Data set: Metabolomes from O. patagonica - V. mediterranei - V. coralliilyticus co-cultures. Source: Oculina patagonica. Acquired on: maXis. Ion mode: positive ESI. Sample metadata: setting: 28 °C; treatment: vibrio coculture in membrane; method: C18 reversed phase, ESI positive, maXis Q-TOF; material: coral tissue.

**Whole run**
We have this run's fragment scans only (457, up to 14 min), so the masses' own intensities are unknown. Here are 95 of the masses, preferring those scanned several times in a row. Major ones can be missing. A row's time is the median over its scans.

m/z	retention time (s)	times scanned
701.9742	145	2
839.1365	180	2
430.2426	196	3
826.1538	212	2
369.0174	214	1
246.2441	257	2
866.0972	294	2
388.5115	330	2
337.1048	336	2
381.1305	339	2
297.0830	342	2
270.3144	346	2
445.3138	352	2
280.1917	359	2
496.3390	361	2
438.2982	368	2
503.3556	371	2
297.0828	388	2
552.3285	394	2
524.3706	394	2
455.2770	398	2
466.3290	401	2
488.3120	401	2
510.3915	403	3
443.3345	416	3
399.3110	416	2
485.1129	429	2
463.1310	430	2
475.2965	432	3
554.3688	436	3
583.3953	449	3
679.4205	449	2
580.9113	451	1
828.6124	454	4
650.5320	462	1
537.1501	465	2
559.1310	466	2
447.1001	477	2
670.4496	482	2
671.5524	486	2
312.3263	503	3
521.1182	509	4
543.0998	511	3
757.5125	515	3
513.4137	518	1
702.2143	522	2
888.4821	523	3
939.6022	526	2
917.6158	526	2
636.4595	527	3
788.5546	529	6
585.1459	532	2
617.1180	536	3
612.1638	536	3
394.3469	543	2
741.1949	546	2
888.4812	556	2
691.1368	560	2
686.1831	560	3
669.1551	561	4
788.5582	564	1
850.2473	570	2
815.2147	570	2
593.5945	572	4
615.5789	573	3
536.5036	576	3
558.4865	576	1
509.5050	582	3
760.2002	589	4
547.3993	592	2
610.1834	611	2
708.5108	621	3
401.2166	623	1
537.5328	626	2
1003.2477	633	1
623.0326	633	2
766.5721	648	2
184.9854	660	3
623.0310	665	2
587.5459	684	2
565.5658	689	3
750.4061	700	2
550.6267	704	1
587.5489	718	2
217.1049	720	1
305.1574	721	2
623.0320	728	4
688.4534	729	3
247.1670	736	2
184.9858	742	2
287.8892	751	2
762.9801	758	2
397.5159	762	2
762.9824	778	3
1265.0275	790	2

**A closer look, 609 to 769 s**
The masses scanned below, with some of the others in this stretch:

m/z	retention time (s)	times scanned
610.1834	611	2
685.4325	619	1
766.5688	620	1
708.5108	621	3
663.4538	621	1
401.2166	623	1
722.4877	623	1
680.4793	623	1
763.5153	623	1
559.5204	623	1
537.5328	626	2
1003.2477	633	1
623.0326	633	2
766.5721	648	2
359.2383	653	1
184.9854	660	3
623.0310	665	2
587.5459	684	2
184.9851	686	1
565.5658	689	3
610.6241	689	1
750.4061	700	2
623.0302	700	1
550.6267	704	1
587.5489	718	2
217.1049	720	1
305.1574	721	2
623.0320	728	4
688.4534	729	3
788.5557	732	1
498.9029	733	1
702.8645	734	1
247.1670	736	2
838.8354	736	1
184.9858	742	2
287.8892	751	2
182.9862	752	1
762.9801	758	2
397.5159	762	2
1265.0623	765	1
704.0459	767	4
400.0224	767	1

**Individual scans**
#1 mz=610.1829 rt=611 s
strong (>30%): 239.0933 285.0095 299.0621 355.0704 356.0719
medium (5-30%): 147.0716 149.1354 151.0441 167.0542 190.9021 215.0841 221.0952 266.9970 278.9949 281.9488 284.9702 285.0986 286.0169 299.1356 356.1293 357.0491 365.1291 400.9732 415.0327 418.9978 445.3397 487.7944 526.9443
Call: Reads as siloxane background ion. A better scan would help confirm this. Estimated probability 0.93.

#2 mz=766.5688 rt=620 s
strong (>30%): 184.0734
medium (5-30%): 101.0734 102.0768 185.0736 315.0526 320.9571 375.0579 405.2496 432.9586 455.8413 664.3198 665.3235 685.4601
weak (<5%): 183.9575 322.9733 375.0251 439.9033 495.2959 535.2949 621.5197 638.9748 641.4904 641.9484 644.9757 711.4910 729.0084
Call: Best ion formula, uncertain: C44H81NO7P+. Estimated probability 0.75.
Peaks:
- 184.0734 C5H15NO4P+
- 641.4904 C37H70O6P+

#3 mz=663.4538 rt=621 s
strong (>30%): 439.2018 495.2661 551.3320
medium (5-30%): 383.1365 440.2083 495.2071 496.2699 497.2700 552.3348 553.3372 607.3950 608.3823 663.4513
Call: Putatively Tris(2,4-di-tert-butylphenyl)phosphate (C42H63O4P, [M+H]+): CC(C)(C)c1ccc(OP(=O)(Oc2ccc(C(C)(C)C)cc2C(C)(C)C)Oc2ccc(C(C)(C)C)cc2C(C)(C)C)c(C(C)(C)C)c1.
Peaks:
- 439.2018 C26H32O4P+
- 495.2661 C30H40O4P+
- 551.3320 C34H48O4P+
- 607.3950 C38H56O4P+ (C4H8 lost)
- 663.4513 C42H64O4P+ precursor

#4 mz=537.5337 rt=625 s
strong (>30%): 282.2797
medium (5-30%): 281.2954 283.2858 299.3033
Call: [M+H]+ of C34H68N2O2; a weak lead is N-[2-(hexadecanoylamino)ethyl]hexadecanamide, CCCCCCCCCCCCCCCC(=O)NCCNC(=O)CCCCCCCCCCCCCCC or something close to it. Estimated probability 0.59. Class: Fatty Acyls. A better scan would help confirm this.
Peaks:
- 281.2954 C18H37N2+
- 282.2797 C18H36NO+

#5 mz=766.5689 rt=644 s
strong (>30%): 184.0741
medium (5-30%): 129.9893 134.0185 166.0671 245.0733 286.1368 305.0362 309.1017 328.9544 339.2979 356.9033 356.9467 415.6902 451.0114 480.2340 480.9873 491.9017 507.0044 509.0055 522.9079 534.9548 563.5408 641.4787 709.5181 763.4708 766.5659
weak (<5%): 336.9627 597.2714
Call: Best ion formula, uncertain: C44H81NO7P+. Estimated probability 0.58.
Peaks:
- 184.0741 C5H15NO4P+
- 563.5408 C37H71O3+
- 709.5181 C41H74O7P+ (C3H7N lost)

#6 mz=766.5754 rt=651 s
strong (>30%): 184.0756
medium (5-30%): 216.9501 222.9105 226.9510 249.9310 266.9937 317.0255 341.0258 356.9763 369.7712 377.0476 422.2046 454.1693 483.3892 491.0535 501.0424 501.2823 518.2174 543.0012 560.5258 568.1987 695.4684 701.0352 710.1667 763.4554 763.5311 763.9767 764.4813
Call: Level 3: PC O-36:5 | C44H80NO7P | [M+H]+.
Peaks:
- 184.0756 C12H10NO+

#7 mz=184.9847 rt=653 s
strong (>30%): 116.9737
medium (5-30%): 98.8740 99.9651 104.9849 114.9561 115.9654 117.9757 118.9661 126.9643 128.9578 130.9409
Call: Reads as inorganic or metal-containing ion. Estimated probability 0.80.

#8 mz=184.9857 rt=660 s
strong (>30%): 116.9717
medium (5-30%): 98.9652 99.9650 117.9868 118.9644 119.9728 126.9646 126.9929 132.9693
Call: Reads as inorganic or metal-containing ion. Estimated probability 0.80.

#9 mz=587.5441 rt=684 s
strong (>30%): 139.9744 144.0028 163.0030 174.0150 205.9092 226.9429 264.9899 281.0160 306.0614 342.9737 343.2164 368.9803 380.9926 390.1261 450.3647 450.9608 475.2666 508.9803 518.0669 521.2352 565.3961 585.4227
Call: Best ion formula, uncertain: C36H72N2NaO2+. Another ion of the same compound would help confirm this.

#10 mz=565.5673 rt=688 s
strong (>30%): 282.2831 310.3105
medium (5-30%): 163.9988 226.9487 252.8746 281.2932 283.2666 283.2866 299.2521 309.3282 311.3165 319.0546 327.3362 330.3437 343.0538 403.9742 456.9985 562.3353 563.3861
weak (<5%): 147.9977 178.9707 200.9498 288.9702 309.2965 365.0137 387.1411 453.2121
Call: Ion formula C36H73N2O2+; adduct and structure open. A better scan would help confirm this. Some main peaks are unassigned, so the spectrum may be mixed.

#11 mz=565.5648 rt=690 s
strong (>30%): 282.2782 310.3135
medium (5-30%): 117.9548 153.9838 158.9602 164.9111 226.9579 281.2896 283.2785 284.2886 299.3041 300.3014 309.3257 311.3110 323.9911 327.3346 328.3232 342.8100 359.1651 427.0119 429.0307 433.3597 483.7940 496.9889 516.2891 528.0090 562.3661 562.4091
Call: Best ion formula, uncertain: C36H73N2O2+. Estimated probability 0.58.
Peaks:
- 282.2782 C18H36NO+
- 299.3041 C18H39N2O+
- 309.3257 C20H41N2+
- 327.3346 C20H43N2O+
- 328.3232 C20H42NO2+
Structure candidates for C36H72N2O2 [M+H]+, most likely first:
- N-[2-(hexadecanoylamino)ethyl]octadecanamide, CCCCCCCCCCCCCCCCCC(=O)NCCNC(=O)CCCCCCCCCCCCCCC, p=0.21
- N-[4-(hexadecanoylamino)butyl]hexadecanamide, CCCCCCCCCCCCCCCC(=O)NCCCCNC(=O)CCCCCCCCCCCCCCC, p=0.05
- other, p=0.74

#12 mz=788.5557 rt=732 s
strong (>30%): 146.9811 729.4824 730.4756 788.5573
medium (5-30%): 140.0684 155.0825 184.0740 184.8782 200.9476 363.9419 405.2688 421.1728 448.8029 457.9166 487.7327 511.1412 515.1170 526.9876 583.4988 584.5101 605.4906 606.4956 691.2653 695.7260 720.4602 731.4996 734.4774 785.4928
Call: Tentatively the lipid PC O-38:8 (C46H78NO7P, [M+H]+). Estimated probability 0.58.
Peaks:
- 155.0825 C5H16O3P+
- 184.0740 C5H15NO4P+
- 729.4824 C43H70O7P+ (C3H9N lost)
- 730.4756 C42H69NO7P+ (C4H10 lost)
- 731.4996 C43H72O7P+ (C3H7N lost)
- 788.5573 C46H79NO7P+ precursor

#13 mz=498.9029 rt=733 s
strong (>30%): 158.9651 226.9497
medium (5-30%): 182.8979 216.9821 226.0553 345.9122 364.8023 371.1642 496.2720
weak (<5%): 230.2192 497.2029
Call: Reads as salt cluster ion. A better scan would help confirm this. Estimated probability 0.76.

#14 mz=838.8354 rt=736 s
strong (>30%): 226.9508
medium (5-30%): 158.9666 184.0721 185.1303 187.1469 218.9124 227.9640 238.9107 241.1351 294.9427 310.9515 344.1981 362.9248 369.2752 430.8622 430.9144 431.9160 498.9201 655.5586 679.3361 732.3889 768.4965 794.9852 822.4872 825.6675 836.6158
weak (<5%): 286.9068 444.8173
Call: Reads as salt cluster ion. A better scan would help confirm this. Estimated probability 0.74.

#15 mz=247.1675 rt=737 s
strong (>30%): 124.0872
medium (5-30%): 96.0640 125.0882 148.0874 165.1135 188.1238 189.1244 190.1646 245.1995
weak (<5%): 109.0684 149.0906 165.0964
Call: Ion formula C12H19N6+; adduct and structure open. A better scan would help confirm this. Estimated probability 0.91.
Peaks:
- 124.0872 C6H10N3+
- 148.0874 C8H10N3+ (C4H9N3 lost)
- 165.1135 C8H13N4+ (C4H6N2 lost)

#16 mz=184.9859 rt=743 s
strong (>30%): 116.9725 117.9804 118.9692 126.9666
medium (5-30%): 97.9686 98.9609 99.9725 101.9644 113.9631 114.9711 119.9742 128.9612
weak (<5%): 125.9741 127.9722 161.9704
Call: Reads as inorganic or metal-containing ion. Estimated probability 0.80.

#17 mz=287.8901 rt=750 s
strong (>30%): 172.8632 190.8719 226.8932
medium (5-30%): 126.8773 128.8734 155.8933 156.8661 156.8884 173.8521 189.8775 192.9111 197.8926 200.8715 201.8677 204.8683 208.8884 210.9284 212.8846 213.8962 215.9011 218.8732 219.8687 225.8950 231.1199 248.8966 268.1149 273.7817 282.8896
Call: Best ion formula, uncertain: C4H5Cl2KNO5S+. A better scan would help confirm this. Some main peaks are unassigned, so the spectrum may be mixed.

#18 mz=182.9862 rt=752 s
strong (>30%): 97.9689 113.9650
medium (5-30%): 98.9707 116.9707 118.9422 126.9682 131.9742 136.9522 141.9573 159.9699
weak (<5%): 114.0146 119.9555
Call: Reads as inorganic or metal-containing ion. Estimated probability 0.80.

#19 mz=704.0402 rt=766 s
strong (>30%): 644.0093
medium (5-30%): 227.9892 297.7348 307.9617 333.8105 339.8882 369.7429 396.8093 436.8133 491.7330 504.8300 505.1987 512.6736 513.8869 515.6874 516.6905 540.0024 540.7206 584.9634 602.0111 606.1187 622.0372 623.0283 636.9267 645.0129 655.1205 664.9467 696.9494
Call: Level 4: C25H29BrFKNO14+.
Peaks:
- 227.9892 C6H7KNO6+
- 606.1187 C25H29KNO14+ (BrF lost)

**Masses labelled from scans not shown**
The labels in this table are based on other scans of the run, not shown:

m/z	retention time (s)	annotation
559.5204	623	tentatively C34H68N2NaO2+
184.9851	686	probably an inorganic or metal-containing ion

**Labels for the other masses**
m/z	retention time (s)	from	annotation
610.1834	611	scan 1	probably a siloxane background ion
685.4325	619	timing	probably [M+Na]+ of the molecule that gives 663.4538 (putatively Tris(2,4-di-tert-butylphenyl)phosphate), usually a lab contaminant
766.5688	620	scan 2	tentatively C44H81NO7P+
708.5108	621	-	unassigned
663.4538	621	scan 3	putatively Tris(2,4-di-tert-butylphenyl)phosphate, C42H63O4P [M+H]+, usually a lab contaminant
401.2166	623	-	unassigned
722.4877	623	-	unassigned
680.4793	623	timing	probably [M+NH4]+ of the molecule that gives 663.4538 (putatively Tris(2,4-di-tert-butylphenyl)phosphate), usually a lab contaminant
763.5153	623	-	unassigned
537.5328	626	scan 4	tentatively N-[2-(hexadecanoylamino)ethyl]hexadecanamide or an isomer, C34H68N2O2 [M+H]+, usually a lab contaminant
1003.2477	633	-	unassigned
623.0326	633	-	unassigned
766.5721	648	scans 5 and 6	PC O-36:5, C44H80NO7P [M+H]+
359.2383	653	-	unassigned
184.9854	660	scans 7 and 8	probably an inorganic or metal-containing ion
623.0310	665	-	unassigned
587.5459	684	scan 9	tentatively C36H72N2NaO2+
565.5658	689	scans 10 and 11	probably C36H73N2O2+ (the spectrum may be mixed)
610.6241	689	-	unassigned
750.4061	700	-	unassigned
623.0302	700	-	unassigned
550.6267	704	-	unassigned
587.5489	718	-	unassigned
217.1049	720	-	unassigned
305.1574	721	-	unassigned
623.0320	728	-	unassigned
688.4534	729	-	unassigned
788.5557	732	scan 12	tentatively PC O-38:8, C46H78NO7P [M+H]+
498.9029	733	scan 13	probably a salt cluster ion
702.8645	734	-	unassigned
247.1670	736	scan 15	probably C12H19N6+
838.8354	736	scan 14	probably a salt cluster ion
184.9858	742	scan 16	probably an inorganic or metal-containing ion
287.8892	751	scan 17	tentatively C4H5Cl2KNO5S+ (the spectrum may be mixed)
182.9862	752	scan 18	probably an inorganic or metal-containing ion
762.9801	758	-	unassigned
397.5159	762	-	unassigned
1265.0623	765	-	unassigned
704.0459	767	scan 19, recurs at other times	C25H29BrFKNO14+ (perhaps background, or a peak's tail)
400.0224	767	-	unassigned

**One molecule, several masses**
- At 621 s, 3 masses probably come from one molecule, putatively Tris(2,4-di-tert-butylphenyl)phosphate (C42H63O4P), usually a lab contaminant: 663.4538 [M+H]+, 685.4325 [M+Na]+ and 680.4793 [M+NH4]+.